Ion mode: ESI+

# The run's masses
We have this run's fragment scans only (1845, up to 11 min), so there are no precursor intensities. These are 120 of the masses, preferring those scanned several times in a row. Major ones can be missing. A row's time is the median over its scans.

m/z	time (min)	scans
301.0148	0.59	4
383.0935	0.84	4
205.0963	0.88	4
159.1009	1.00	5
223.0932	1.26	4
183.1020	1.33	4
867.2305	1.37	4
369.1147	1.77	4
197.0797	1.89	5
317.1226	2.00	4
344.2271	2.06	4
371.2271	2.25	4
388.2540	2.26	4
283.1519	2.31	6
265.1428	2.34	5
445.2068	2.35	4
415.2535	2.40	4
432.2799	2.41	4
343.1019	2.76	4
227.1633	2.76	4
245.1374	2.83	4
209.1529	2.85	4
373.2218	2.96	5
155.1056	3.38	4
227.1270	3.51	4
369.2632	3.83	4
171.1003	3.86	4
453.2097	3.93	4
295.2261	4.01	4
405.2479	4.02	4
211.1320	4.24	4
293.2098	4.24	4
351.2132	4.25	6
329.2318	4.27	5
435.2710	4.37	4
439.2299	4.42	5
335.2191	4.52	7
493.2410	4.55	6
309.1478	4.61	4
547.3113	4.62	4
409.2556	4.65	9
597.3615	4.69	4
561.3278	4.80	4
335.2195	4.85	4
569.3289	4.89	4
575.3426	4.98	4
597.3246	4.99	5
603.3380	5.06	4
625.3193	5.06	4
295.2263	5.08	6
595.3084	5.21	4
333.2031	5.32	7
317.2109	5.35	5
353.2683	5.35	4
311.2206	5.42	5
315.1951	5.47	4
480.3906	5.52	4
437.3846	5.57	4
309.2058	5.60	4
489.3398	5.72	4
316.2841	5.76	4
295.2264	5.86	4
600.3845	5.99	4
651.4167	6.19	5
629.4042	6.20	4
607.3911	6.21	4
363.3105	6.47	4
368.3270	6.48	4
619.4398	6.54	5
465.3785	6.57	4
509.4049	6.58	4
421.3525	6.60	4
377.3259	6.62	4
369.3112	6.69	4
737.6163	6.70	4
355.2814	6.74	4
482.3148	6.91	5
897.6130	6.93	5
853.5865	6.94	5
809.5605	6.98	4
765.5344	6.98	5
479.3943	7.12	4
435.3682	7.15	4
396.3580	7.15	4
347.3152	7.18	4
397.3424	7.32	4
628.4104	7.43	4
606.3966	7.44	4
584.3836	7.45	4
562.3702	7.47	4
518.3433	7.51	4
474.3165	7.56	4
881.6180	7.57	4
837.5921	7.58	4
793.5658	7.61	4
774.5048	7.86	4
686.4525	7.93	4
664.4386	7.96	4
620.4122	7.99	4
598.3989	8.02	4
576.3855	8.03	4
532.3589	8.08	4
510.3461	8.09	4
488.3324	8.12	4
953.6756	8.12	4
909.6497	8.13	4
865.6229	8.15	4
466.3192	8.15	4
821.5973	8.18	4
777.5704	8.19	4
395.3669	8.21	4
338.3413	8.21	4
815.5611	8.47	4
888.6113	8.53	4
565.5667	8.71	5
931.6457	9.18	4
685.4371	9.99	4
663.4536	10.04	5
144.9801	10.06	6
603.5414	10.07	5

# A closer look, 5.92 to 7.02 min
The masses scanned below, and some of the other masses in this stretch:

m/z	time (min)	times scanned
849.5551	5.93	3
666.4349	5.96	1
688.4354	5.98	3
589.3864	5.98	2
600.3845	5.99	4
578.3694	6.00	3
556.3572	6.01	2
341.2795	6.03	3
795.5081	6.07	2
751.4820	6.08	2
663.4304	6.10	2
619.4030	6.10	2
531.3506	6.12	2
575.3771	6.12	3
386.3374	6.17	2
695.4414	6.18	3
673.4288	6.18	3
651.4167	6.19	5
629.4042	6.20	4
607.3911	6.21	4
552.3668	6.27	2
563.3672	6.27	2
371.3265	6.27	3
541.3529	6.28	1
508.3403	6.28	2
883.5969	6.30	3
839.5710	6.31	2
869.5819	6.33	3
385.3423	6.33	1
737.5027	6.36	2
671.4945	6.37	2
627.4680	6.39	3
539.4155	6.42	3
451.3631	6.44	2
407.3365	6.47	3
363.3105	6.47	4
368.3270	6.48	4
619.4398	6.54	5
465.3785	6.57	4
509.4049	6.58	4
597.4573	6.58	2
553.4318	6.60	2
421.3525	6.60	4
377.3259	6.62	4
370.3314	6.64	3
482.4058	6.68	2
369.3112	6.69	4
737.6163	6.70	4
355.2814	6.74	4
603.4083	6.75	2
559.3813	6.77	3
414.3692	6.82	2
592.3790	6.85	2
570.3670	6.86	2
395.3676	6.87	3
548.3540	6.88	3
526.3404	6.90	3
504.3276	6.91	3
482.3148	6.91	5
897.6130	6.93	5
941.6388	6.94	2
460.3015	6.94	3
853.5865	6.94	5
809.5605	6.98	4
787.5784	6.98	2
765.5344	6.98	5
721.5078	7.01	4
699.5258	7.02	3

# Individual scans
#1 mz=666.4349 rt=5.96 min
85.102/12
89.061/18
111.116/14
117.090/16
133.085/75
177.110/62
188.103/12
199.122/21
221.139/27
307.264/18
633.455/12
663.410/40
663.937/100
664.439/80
Fragments with one fitting formula: 111.116 C8H15+. Formula: undetermined. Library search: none.

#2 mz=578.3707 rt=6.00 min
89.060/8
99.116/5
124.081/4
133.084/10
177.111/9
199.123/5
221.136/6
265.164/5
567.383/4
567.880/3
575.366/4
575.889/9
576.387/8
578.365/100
Fragments with one fitting formula: 99.116 C7H15+, 89.060 C4H9O2+. Formula: undetermined. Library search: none.

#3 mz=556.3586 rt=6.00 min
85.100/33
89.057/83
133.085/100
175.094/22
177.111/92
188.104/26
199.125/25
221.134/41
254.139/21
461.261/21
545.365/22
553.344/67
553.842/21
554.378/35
Fragments with one fitting formula: 133.085 C6H13O3+. Formula: undetermined. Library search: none.

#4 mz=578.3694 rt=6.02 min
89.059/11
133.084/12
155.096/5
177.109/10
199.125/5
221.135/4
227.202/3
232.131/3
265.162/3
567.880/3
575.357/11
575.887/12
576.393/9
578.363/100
Fragments with one fitting formula: 89.059 C4H9O2+. Formula: undetermined. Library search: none.

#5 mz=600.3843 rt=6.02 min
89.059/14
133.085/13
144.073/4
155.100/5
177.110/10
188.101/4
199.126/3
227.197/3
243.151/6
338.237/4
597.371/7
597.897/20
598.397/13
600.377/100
Fragments with one fitting formula: 89.059 C4H9O2+. Formula: undetermined. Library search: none.

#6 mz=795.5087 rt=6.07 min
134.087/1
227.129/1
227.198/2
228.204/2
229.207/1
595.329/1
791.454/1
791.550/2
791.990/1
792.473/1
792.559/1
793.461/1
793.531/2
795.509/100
Tentative composition C38H76NaO15+. This ion alone may not settle the call.

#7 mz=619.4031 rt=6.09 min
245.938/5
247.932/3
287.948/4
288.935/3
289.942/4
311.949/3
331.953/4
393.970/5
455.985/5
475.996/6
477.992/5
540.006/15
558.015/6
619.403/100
Tentative composition C30H60NaO11+. A better scan would help confirm this.

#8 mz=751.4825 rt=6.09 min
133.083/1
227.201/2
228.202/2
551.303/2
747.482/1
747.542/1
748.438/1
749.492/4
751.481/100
Tentative composition C36H72NaO14+. A better scan would help confirm this.

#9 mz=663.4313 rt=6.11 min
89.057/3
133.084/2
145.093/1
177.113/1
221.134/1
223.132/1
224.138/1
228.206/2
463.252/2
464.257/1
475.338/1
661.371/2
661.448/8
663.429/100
Ion formula C32H64NaO12+; adduct and structure open. This ion alone may not settle the call.

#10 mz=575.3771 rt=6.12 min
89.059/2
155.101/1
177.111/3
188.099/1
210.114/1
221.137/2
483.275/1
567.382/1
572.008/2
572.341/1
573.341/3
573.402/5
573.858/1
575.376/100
Tentative composition C28H56NaO10+. A better scan would help confirm this.

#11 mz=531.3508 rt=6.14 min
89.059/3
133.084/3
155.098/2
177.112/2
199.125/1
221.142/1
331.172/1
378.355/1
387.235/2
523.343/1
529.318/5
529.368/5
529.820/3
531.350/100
Tentative composition C26H52NaO9+. This ion alone may not settle the call.

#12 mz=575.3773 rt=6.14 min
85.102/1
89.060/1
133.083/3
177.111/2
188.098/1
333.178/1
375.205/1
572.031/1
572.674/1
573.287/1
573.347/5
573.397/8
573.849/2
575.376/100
Tentative composition C28H56NaO10+. A better scan would help confirm this.

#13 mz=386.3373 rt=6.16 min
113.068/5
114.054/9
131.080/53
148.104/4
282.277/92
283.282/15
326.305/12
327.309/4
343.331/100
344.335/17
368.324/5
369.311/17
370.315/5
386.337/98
C21H44N3O3+; most likely C21H43N3O3 as [M+H]+. No structure assigned. (p = 0.98).
Ranked candidates for C21H43N3O3 [M+H]+:
  CCCCCCCCCCCCCCCC(=O)NCCN(CCO)C(N)=O (in silico): 0.21
  other: 0.79
Fragment ions:
  m/z 386.337 C21H44N3O3+ precursor
  m/z 369.311 C21H41N2O3+ loss of NH3
  m/z 368.324 C21H42N3O2+ loss of H2O
  m/z 343.331 C20H43N2O2+ loss of HNCO
  m/z 326.305 C20H40NO2+ loss of CH4N2O
  m/z 282.277 C18H36NO+ loss of C3H8N2O2
  m/z 131.080 C5H11N2O2+
  m/z 114.054 C5H8NO2+

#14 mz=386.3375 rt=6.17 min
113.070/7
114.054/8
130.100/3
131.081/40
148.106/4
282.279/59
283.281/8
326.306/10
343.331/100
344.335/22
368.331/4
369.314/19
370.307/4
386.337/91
Precursor loses HNCO to 343.331. Tentative formulas, best first: C21H44N3O3+ 0.88. The first would be C21H43N3O3 as [M+H]+. Under C21H44N3O3+: peaks explained: 343.331 C20H43N2O2+, 282.279 C18H36NO+, 131.081 C5H11N2O2+, 114.054 C5H8NO2+, 113.070 C5H9N2O+. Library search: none.

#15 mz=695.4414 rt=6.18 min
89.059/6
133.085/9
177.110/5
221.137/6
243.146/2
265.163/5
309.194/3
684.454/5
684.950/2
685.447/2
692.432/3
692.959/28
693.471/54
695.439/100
Fragments with one fitting formula: 133.085 C6H13O3+, 89.059 C4H9O2+. Formula: undetermined. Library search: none.

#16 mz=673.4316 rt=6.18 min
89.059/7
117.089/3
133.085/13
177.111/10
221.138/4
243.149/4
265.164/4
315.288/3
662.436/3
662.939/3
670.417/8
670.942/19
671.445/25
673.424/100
Fragments with one fitting formula: 89.059 C4H9O2+. Formula: undetermined. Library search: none.

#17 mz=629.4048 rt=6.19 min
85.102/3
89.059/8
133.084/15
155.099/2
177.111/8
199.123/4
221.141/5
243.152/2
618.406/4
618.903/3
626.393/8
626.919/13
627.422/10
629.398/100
Fragments with one fitting formula: 89.059 C4H9O2+. Formula: undetermined. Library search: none.

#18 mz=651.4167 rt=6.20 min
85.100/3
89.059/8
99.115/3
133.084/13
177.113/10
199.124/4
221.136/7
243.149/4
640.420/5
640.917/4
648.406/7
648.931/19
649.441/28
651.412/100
Fragments with one fitting formula: 89.059 C4H9O2+, 85.100 C6H13+. Formula: undetermined. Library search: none.

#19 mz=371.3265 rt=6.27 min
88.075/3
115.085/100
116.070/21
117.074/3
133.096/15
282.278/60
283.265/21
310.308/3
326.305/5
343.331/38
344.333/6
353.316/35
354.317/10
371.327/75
Ion formula C21H43N2O3+; adduct and structure open. (p = 1.00).
Fragment ions:
  m/z 371.327 C21H43N2O3+ precursor
  m/z 353.316 C21H41N2O2+ loss of H2O
  m/z 343.331 C20H43N2O2+ loss of CO
  m/z 326.305 C20H40NO2+ loss of CH3NO
  m/z 282.278 C18H36NO+ loss of C3H7NO2
  m/z 133.096 C5H13N2O2+
  m/z 116.070 C5H10NO2+
  m/z 115.085 C5H11N2O+

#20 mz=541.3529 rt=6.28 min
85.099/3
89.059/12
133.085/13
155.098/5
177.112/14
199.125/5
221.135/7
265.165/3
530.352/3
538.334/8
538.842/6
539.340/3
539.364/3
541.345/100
Fragments with one fitting formula: 133.085 C6H13O3+, 89.059 C4H9O2+. Formula: undetermined. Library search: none.

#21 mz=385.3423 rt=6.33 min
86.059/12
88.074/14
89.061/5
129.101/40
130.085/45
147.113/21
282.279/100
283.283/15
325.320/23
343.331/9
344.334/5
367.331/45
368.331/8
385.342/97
C22H45N2O3+; most likely C22H44N2O3 as [M+H]+. No structure assigned. (p = 0.98). Likely class: Carboxylic acids and derivatives.
Ranked candidates for C22H44N2O3 [M+H]+:
  CCCCCCCCCCCCCCCC(=O)NCCN(CCO)C(C)=O (in silico): 0.16
  other: 0.84
Fragment ions:
  m/z 385.342 C22H45N2O3+ precursor
  m/z 367.331 C22H43N2O2+ loss of H2O
  m/z 343.331 C20H43N2O2+ loss of C2H2O
  m/z 325.320 C20H41N2O+ loss of C2H4O2
  m/z 282.279 C18H36NO+ loss of C4H9NO2
  m/z 147.113 C6H15N2O2+
  m/z 130.085 C6H12NO2+
  m/z 86.059 C4H8NO+

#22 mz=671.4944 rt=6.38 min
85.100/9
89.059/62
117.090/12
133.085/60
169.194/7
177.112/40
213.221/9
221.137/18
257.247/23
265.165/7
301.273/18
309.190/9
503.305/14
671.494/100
C34H71O12+; most likely C34H70O12 as [M+H]+. No structure assigned. (p = 0.96). Likely class: Organooxygen compounds.
Ranked candidates for C34H70O12 [M+H]+:
  CCCCCCCCCCCCOCCOCCOCCOCCOCCOCCOCCOCCOCCOCCOCCO: 0.45
  other: 0.55
Fragment ions:
  m/z 671.494 C34H71O12+ precursor
  m/z 503.305 C22H47O12+ loss of C12H24
  m/z 309.190 C14H29O7+
  m/z 301.273 C18H37O3+
  m/z 257.247 C16H33O2+
  m/z 221.137 C10H21O5+
  m/z 213.221 C14H29O+
  m/z 177.112 C8H17O4+
  m/z 169.194 C12H25+
  m/z 133.085 C6H13O3+
  m/z 117.090 C6H13O2+
  m/z 89.059 C4H9O2+
  m/z 85.100 C6H13+

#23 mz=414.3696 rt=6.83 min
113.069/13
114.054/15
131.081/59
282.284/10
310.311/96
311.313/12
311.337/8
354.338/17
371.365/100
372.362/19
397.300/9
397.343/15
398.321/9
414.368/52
Ion formula C23H48N3O3+; adduct and structure open. A better scan would help confirm this.

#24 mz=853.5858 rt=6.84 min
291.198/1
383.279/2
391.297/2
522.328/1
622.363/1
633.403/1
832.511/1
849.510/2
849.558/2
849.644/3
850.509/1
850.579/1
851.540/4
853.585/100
Tentative composition C42H86NaO15+. This ion alone may not settle the call.

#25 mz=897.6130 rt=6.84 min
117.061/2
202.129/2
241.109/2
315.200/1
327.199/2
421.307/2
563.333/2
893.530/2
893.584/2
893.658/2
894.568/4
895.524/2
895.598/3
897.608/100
Tentative composition C44H90NaO16+. This ion alone may not settle the call.

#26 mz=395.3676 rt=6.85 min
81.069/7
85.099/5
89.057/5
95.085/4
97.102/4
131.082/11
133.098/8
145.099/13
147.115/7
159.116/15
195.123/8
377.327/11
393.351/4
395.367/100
Ion formula C29H47+; adduct and structure open.

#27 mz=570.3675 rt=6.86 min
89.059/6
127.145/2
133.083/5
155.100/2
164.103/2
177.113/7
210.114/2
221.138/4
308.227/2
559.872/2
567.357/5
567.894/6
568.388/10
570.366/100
Fragments with one fitting formula: 89.059 C4H9O2+. Formula: undetermined. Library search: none.

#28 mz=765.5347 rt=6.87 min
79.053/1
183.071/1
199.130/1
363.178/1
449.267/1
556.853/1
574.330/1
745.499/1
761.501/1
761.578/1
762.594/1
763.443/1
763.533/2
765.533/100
Tentative composition C38H78NaO13+. This ion alone may not settle the call.

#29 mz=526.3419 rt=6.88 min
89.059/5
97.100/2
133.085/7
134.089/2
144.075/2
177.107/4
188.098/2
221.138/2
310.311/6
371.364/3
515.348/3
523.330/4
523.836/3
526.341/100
Fragments with one fitting formula: 97.100 C7H13+, 89.059 C4H9O2+. Formula: undetermined. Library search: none.

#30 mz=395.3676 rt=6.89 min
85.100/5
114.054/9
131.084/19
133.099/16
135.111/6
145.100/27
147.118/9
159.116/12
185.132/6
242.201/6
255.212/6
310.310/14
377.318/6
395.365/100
Ion formula C29H47+; adduct and structure open. A better scan would help confirm this.

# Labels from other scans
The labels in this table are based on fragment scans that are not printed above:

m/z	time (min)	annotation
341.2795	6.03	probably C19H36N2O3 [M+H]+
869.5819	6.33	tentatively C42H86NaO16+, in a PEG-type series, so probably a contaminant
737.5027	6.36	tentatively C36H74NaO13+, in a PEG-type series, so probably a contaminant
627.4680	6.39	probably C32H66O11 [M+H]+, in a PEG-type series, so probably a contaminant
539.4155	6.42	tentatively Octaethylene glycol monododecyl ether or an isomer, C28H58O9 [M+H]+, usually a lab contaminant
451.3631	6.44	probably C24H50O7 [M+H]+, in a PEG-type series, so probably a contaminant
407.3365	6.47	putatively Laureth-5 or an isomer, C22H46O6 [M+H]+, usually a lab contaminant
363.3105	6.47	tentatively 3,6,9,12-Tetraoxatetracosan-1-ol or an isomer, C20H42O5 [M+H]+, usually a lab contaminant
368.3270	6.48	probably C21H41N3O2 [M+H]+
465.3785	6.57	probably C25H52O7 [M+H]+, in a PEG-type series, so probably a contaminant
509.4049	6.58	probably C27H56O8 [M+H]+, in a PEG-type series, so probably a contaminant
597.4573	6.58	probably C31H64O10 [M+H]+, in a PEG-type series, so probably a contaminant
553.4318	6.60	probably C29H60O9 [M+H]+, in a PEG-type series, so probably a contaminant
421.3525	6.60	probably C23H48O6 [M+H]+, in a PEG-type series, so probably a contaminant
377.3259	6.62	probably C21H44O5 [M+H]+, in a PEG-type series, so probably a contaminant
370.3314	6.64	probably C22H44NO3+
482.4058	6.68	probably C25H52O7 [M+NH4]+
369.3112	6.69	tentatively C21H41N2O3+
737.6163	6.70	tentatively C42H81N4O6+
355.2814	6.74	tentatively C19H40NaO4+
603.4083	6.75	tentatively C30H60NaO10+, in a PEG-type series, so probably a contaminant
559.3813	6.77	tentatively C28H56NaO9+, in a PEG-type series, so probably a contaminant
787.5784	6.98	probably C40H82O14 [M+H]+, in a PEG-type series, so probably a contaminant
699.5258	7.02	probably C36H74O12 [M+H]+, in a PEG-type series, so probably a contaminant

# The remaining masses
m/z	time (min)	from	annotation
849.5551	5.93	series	likely an ethoxylated polymer, one of a series 44.026 Da apart in neutral mass
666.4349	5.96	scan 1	unlabelled
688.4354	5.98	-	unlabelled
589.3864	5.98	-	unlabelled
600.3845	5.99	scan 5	unlabelled
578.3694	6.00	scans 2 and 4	unlabelled
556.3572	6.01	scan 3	unlabelled
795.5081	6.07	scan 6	tentatively C38H76NaO15+, in a PEG-type series, so probably a contaminant
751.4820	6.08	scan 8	tentatively C36H72NaO14+, in a PEG-type series, so probably a contaminant
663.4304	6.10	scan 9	probably C32H64NaO12+, in a PEG-type series, so probably a contaminant
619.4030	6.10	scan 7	tentatively C30H60NaO11+, in a PEG-type series, so probably a contaminant
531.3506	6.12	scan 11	tentatively C26H52NaO9+, in a PEG-type series, so probably a contaminant
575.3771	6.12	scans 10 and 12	tentatively C28H56NaO10+, in a PEG-type series, so probably a contaminant
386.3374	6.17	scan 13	probably C21H43N3O3 [M+H]+
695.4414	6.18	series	likely an ethoxylated polymer, one of a series 44.026 Da apart in neutral mass
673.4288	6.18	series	likely an ethoxylated polymer, one of a series 44.026 Da apart in neutral mass
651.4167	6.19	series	likely an ethoxylated polymer, one of a series 44.026 Da apart in neutral mass
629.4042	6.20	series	likely an ethoxylated polymer, one of a series 44.026 Da apart in neutral mass
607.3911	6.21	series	likely an ethoxylated polymer, one of a series 44.026 Da apart in neutral mass
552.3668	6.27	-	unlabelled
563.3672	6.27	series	likely an ethoxylated polymer, one of a series 44.026 Da apart in neutral mass
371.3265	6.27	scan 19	C21H43N2O3+
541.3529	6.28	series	likely an ethoxylated polymer, one of a series 44.026 Da apart in neutral mass
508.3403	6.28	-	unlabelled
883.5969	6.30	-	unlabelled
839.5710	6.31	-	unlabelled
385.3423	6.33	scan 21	probably C22H44N2O3 [M+H]+
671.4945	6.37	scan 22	probably C34H70O12 [M+H]+, in a PEG-type series, so probably a contaminant
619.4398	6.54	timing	probably [M+Na]+ of the molecule that gives 597.4573 (C31H64O10), in a PEG-type series, so probably a contaminant
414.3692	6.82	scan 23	probably C23H48N3O3+
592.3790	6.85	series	likely an ethoxylated polymer, one of a series 44.026 Da apart in neutral mass
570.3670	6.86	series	likely an ethoxylated polymer, one of a series 44.026 Da apart in neutral mass
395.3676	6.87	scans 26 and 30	probably C29H47+
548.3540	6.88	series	likely an ethoxylated polymer, one of a series 44.026 Da apart in neutral mass
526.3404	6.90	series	likely an ethoxylated polymer, one of a series 44.026 Da apart in neutral mass
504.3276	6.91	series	likely an ethoxylated polymer, one of a series 44.026 Da apart in neutral mass
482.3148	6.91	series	likely an ethoxylated polymer, one of a series 44.026 Da apart in neutral mass
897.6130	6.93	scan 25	tentatively C44H90NaO16+
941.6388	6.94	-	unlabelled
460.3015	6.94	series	likely an ethoxylated polymer, one of a series 44.026 Da apart in neutral mass
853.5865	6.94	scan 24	tentatively C42H86NaO15+
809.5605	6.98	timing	probably [M+Na]+ of the molecule that gives 787.5784 (C40H82O14), in a PEG-type series, so probably a contaminant
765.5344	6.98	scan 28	tentatively C38H78NaO13+
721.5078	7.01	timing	probably [M+Na]+ of the molecule that gives 699.5258 (C36H74O12), in a PEG-type series, so probably a contaminant

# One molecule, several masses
- At 6.58 min, 2 masses probably come from one molecule, C31H64O10, in a PEG-type series, so probably a contaminant: 597.4573 [M+H]+ and 619.4398 [M+Na]+.
- At 6.98 min, 2 masses probably come from one molecule, C40H82O14, in a PEG-type series, so probably a contaminant: 787.5784 [M+H]+ and 809.5605 [M+Na]+.
- At 7.02 min, 2 masses probably come from one molecule, C36H74O12, in a PEG-type series, so probably a contaminant: 699.5258 [M+H]+ and 721.5078 [M+Na]+.